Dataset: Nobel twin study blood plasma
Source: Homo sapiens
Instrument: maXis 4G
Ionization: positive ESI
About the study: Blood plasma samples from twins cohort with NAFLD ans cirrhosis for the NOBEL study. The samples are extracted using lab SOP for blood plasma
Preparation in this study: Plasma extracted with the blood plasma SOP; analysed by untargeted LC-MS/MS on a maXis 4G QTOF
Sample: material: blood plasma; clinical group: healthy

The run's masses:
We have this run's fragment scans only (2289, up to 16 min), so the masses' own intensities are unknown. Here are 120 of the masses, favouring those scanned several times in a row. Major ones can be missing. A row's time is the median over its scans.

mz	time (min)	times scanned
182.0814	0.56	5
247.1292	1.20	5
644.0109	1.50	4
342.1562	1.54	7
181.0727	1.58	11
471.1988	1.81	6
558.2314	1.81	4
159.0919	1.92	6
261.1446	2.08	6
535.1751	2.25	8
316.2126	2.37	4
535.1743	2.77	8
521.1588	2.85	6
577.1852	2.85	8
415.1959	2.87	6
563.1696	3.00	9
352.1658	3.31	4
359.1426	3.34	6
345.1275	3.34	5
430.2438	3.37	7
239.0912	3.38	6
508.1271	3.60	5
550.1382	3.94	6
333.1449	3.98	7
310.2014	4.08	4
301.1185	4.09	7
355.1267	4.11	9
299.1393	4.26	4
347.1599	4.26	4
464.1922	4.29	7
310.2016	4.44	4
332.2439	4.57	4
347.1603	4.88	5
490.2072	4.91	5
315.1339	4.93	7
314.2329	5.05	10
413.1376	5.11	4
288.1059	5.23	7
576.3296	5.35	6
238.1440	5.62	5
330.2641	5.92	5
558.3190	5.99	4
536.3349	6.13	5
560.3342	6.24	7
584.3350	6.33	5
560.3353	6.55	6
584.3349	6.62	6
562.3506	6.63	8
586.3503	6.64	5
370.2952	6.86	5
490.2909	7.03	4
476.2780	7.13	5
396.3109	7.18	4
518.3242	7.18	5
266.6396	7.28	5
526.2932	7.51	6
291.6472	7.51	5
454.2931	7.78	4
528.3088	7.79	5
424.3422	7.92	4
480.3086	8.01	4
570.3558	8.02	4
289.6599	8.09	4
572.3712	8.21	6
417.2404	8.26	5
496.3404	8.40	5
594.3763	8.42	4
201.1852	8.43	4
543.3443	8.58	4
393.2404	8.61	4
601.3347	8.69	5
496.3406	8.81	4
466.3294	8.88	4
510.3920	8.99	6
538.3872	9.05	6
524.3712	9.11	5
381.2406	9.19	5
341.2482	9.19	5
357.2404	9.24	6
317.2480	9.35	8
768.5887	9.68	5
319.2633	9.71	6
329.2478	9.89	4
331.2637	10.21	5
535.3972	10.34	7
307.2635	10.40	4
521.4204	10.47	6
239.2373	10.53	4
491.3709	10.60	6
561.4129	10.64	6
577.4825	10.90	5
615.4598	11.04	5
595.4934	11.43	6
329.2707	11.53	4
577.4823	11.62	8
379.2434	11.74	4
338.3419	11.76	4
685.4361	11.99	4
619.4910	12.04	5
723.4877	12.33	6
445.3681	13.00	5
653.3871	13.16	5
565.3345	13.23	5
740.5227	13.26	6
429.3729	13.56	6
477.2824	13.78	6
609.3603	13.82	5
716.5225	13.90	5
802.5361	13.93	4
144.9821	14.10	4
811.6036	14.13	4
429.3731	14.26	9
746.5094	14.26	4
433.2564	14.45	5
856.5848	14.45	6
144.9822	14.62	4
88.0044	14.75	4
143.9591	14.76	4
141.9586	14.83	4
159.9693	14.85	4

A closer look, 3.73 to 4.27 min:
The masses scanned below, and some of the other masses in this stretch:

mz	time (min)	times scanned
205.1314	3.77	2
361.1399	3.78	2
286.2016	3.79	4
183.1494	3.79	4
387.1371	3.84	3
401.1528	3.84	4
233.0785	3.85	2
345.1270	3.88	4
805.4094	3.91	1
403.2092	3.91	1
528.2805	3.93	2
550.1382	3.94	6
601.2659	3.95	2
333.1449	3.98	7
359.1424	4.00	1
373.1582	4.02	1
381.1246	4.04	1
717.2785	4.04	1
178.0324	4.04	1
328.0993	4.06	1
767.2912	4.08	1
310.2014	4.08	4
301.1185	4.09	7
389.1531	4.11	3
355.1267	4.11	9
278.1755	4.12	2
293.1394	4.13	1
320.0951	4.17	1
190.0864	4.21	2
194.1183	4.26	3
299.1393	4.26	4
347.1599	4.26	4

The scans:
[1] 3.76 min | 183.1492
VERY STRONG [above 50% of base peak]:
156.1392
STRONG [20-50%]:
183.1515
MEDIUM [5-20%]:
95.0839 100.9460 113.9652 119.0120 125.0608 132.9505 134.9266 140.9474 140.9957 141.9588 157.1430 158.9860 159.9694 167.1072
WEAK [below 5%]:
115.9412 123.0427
Ion C10H19N2O+, likely [M+H]+ of C10H18N2O; structure open. This scan alone may not settle the call.
Fragment ions:
156.1392 C9H18NO+

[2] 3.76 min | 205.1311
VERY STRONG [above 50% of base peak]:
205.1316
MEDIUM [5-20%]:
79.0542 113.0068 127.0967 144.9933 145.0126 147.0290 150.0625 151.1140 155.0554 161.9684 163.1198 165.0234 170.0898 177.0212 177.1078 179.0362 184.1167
Comes out with scan 1, and the two masses fit one molecule, C10H18N2O, as [M+H]+ there and [M+Na]+ here. That would make the ion C10H18N2NaO+.

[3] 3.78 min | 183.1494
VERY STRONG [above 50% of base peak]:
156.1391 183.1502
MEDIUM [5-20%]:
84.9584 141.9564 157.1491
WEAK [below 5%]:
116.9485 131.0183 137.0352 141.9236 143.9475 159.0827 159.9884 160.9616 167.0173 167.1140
Ion C10H19N2O+, likely [M+H]+ of C10H18N2O; structure open. This scan alone may not settle the call.
Fragment ions:
156.1391 C9H18NO+
183.1502 precursor

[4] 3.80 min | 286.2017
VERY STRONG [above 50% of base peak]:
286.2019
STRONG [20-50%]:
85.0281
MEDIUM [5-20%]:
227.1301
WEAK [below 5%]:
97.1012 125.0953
The ion is C15H28NO4+. This scan alone may not settle the call.
Fragment ions:
85.0281 C4H5O2+
97.1012 C7H13+
125.0953 C8H13O+
286.2019 precursor

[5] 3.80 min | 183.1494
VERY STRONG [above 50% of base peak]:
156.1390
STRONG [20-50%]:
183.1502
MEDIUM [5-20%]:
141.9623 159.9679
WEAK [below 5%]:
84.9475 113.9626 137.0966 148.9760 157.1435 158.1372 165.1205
Ion C10H19N2O+, likely [M+H]+ of C10H18N2O; structure open. This scan alone may not settle the call.
Fragment ions:
156.1390 C9H18NO+
183.1502 precursor

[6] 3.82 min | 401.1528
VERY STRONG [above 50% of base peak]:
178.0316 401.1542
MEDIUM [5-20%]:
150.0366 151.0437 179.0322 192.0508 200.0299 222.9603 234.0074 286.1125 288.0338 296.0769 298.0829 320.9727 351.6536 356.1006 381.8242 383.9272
Ion C21H25N2O4S+, likely [M+H]+ of C21H24N2O4S; structure open.
Chance of each structure for C21H24N2O4S [M+H]+:
N-Desmethyl Diltiazem, CNCCN1C(=O)C(OC(C)=O)C(c2ccc(OC)cc2)Sc2ccccc21 (39%)
CC(=O)OC1C(=O)N(CCN(C)C)c2ccccc2SC1c1ccc(O)cc1 (17%)
COc1ccc(C2Sc3ccccc3N(CCN(C)C)C(=O)C2OC=O)cc1 (4%)
not listed (40%)
Fragment ions:
150.0366 C8H8NS+
178.0316 C9H8NOS+
401.1542 precursor

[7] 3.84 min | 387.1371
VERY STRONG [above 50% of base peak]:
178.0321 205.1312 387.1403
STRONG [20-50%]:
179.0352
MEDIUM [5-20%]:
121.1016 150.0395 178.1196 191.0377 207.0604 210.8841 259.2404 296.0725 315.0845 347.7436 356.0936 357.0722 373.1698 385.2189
Losses from the precursor: C3H9NO2 to 296.0725. Fragments with one fitting formula: 121.1016 C9H13+. No formula scored well. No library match.

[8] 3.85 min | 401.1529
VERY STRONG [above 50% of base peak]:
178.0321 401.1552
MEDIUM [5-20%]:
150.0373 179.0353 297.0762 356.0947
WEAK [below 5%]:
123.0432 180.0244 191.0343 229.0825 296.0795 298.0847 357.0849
Tentatively CC(=O)OC1C(=O)N(CCN(C)C)c2ccccc2SC1c1ccc(O)cc1 (C21H24N2O4S, [M+H]+).
Chance of each structure for C21H24N2O4S [M+H]+:
CC(=O)OC1C(=O)N(CCN(C)C)c2ccccc2SC1c1ccc(O)cc1 (53%)
N-Desmethyl Diltiazem, CNCCN1C(=O)C(OC(C)=O)C(c2ccc(OC)cc2)Sc2ccccc21 (13%)
not listed (34%)
Fragment ions:
123.0432 C7H7O2+
150.0373 C8H8NS+
178.0321 C9H8NOS+
356.0947 C19H18NO4S+
401.1552 precursor

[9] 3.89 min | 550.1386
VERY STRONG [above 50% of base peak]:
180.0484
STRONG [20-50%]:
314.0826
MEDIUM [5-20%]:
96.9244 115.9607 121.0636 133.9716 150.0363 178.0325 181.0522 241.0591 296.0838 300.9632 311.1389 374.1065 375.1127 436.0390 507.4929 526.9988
Best ion formula, uncertain: C24H26F2N5O4S2+.
Fragment ions:
241.0591 C6H14FN4OS2+
314.0826 C17H13FNO4+
436.0390 C22H12F2N3OS2+

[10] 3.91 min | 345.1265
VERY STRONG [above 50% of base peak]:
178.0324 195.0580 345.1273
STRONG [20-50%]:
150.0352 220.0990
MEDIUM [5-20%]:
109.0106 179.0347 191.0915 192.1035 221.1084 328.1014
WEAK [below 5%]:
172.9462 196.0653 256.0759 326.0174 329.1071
Ion C18H21N2O3S+, likely [M+H]+ of C18H20N2O3S; structure open.
Chance of each structure for C18H20N2O3S [M+H]+:
COc1ccc(C2Sc3ccccc3N(CCN)C(=O)C2O)cc1 (in silico) (22%)
not listed (78%)
Fragment ions:
109.0106 C6H5S+
178.0324 C9H8NOS+
195.0580 C9H11N2OS+
220.0990 C15H12N2+•
328.1014 C18H18NO3S+
345.1273 precursor

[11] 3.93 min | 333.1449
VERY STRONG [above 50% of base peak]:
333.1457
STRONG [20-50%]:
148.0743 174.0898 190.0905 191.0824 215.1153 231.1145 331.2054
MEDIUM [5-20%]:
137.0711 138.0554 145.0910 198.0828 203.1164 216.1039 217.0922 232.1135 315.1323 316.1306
Best ion formula, uncertain: C17H21N2O5+. This scan alone may not settle the call.

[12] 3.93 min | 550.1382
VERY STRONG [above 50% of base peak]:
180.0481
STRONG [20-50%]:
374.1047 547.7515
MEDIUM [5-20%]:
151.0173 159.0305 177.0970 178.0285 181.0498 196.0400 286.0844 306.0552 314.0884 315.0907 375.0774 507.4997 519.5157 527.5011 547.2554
Losses from the precursor: C6H8O6 to 374.1047. Candidate ion formulas, none certain: C25H28NO11S+ 0.16. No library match.

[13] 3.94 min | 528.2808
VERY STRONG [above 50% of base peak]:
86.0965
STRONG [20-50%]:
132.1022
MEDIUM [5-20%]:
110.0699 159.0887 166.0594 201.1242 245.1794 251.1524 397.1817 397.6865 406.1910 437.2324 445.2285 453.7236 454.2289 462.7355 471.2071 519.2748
Fragments with one fitting formula: 132.1022 C6H14NO2+, 86.0965 C5H12N+. No formula scored well. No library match.

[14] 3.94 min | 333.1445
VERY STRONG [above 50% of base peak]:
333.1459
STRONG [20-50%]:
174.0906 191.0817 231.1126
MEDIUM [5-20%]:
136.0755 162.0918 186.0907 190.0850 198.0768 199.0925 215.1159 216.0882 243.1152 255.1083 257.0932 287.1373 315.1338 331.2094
Best ion formula, uncertain: C17H21N2O5+.

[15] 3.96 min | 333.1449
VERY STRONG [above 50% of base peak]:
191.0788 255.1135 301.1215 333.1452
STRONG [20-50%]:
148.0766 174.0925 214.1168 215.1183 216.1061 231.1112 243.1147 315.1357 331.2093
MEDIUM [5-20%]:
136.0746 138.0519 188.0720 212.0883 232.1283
Best ion formula, uncertain: C17H21N2O5+. This scan alone may not settle the call.

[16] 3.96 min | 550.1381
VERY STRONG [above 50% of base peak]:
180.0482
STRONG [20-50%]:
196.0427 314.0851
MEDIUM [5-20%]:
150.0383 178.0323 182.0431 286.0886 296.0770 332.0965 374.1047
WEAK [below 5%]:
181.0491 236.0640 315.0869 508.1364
Best ion formula, uncertain: C25H28NO11S+.
Fragment ions:
178.0323 C9H8NOS+
180.0482 C9H10NOS+
196.0427 C9H10NO2S+
286.0886 C16H16NO2S+
296.0770 C13H14NO7+
314.0851 C17H16NO3S+
374.1047 C19H20NO5S+

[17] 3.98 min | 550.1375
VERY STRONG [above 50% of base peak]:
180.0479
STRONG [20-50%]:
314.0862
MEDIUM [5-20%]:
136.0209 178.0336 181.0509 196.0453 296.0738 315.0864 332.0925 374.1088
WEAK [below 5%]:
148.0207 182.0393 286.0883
Best ion formula, uncertain: C25H28NO11S+.
Fragment ions:
136.0209 C7H6NS+
180.0479 C9H10NOS+
196.0453 C5H10NO7+
296.0738 C17H14NO2S+
314.0862 C13H16NO8+
315.0864 C17H15O6+
332.0925 C20H14NO4+
374.1088 C15H20NO10+

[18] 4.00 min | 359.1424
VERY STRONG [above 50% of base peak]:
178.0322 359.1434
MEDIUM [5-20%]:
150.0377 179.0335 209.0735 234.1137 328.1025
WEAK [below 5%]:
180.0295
Tentatively CNCCN1C(=O)C(O)C(c2ccc(OC)cc2)Sc2ccccc21 or a related isomer (C19H22N2O3S, [M+H]+).
Chance of each structure for C19H22N2O3S [M+H]+:
CNCCN1C(=O)C(O)C(c2ccc(OC)cc2)Sc2ccccc21 (31%)
Deacetyl-O-demethyldiltiazem, CN(C)CCN1C(=O)C(O)C(c2ccc(O)cc2)Sc2ccccc21 (24%)
not listed (45%)
Fragment ions:
150.0377 C8H8NS+
178.0322 C9H8NOS+
209.0735 C10H13N2OS+
359.1434 precursor

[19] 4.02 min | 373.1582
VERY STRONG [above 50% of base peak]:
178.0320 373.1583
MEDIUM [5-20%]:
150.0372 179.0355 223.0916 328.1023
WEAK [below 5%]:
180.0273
[M+H]+, C20H24N2O3S, COc1ccc(C2Sc3ccccc3N(CCN(C)C)C(=O)C2O)cc1, Desacetyldiltiazem [level 2].
Fragment ions:
150.0372 C8H8NS+
178.0320 C9H8NOS+
373.1583 precursor

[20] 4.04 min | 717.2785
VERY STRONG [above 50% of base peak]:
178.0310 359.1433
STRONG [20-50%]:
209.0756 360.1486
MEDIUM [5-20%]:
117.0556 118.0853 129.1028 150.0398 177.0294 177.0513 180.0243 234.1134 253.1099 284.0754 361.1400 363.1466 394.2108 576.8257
Comes out with scan 18, and the two masses fit one molecule, C19H22N2O3S, as [M+H]+ there and [2M+H]+ here. Going by this scan only: Best ion formula, uncertain: C40H42N2NaO9+.

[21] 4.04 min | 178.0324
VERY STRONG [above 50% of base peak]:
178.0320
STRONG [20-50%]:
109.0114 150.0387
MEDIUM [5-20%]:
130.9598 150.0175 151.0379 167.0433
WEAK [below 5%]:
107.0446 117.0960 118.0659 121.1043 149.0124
The ion is C9H8NOS+. May be an in-source fragment.

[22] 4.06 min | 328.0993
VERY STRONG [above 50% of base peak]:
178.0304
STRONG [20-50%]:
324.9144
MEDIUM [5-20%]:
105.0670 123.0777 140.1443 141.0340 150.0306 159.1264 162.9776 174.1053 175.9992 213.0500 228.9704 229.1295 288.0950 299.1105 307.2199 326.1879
Best ion formula, uncertain: C18H18NO3S+. May be an in-source fragment. Much of the strong signal is not assigned to this ion.

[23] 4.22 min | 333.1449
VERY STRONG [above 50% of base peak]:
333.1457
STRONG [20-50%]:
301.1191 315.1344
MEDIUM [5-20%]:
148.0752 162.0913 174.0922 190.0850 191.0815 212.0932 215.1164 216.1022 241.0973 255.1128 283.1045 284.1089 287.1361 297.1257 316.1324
Best ion formula, uncertain: C17H21N2O5+.
Fragment ions:
148.0752 C9H10NO+
162.0913 C10H12NO+
174.0922 C11H12NO+
191.0815 C10H11N2O2+
216.1022 C13H14NO2+
241.0973 C14H13N2O2+
255.1128 C15H15N2O2+
301.1191 C16H17N2O4+
315.1344 C17H19N2O4+
333.1457 precursor

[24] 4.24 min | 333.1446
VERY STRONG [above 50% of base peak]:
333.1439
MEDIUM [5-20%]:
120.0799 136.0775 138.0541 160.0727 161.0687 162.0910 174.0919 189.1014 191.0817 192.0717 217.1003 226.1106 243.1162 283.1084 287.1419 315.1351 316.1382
Best ion formula, uncertain: C17H21N2O5+.
Fragment ions:
120.0799 C8H10N+
138.0541 C7H8NO2+
162.0910 C10H12NO+
174.0919 C11H12NO+
189.1014 C11H13N2O+
191.0817 C10H11N2O2+
226.1106 C14H14N2O+•
283.1084 C16H15N2O3+
315.1351 C17H19N2O4+
333.1439 precursor

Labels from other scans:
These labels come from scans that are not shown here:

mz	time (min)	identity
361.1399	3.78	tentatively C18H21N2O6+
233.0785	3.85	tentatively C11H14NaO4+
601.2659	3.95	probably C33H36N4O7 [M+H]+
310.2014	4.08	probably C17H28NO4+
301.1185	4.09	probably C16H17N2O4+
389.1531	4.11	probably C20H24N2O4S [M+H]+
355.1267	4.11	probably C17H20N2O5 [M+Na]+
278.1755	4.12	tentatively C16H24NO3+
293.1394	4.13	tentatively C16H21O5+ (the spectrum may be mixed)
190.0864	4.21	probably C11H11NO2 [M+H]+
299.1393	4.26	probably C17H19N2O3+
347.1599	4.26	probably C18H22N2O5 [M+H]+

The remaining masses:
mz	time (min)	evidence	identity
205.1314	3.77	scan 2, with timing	probably [M+Na]+ of the molecule that gives 183.1494 (C10H18N2O)
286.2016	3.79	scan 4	probably C15H28NO4+
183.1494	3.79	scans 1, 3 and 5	probably C10H18N2O [M+H]+
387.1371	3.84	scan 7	unlabelled
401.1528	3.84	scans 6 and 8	tentatively CC(=O)OC1C(=O)N(CCN(C)C)c2ccccc2SC1c1ccc(O)cc1, C21H24N2O4S [M+H]+
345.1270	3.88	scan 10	probably C18H20N2O3S [M+H]+
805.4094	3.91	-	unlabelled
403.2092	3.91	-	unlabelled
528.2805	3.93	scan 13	unlabelled
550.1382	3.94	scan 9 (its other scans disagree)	tentatively C24H26F2N5O4S2+
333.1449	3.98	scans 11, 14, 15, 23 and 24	tentatively C17H21N2O5+
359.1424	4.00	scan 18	tentatively CNCCN1C(=O)C(O)C(c2ccc(OC)cc2)Sc2ccccc21 or an isomer, C19H22N2O3S [M+H]+
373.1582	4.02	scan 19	putatively Desacetyldiltiazem, C20H24N2O3S [M+H]+
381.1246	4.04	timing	probably [M+Na]+ of the molecule that gives 359.1424 (tentatively CNCCN1C(=O)C(O)C(c2ccc(OC)cc2)Sc2ccccc21 or an isomer)
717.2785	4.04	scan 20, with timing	tentatively C40H42N2NaO9+, though it may just be [2M+H]+ of the molecule that gives 359.1424 (tentatively CNCCN1C(=O)C(O)C(c2ccc(OC)cc2)Sc2ccccc21 or an isomer)
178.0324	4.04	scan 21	probably C9H8NOS+
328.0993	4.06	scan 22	tentatively C18H18NO3S+ (the spectrum may be mixed)
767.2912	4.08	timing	probably [2M+Na]+ of the molecule that gives 373.1582 (putatively Desacetyldiltiazem)
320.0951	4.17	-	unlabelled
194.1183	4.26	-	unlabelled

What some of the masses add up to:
- At 3.79 min, 2 masses probably come from one molecule, C10H18N2O: 183.1494 [M+H]+ and 205.1314 [M+Na]+.
- At 4.00 min, 2 masses probably come from one molecule, tentatively CNCCN1C(=O)C(O)C(c2ccc(OC)cc2)Sc2ccccc21 or an isomer (C19H22N2O3S): 359.1424 [M+H]+ and 381.1246 [M+Na]+.
- At 4.02 min, 2 masses probably come from one molecule, putatively Desacetyldiltiazem (C20H24N2O3S): 373.1582 [M+H]+ and 767.2912 [2M+Na]+.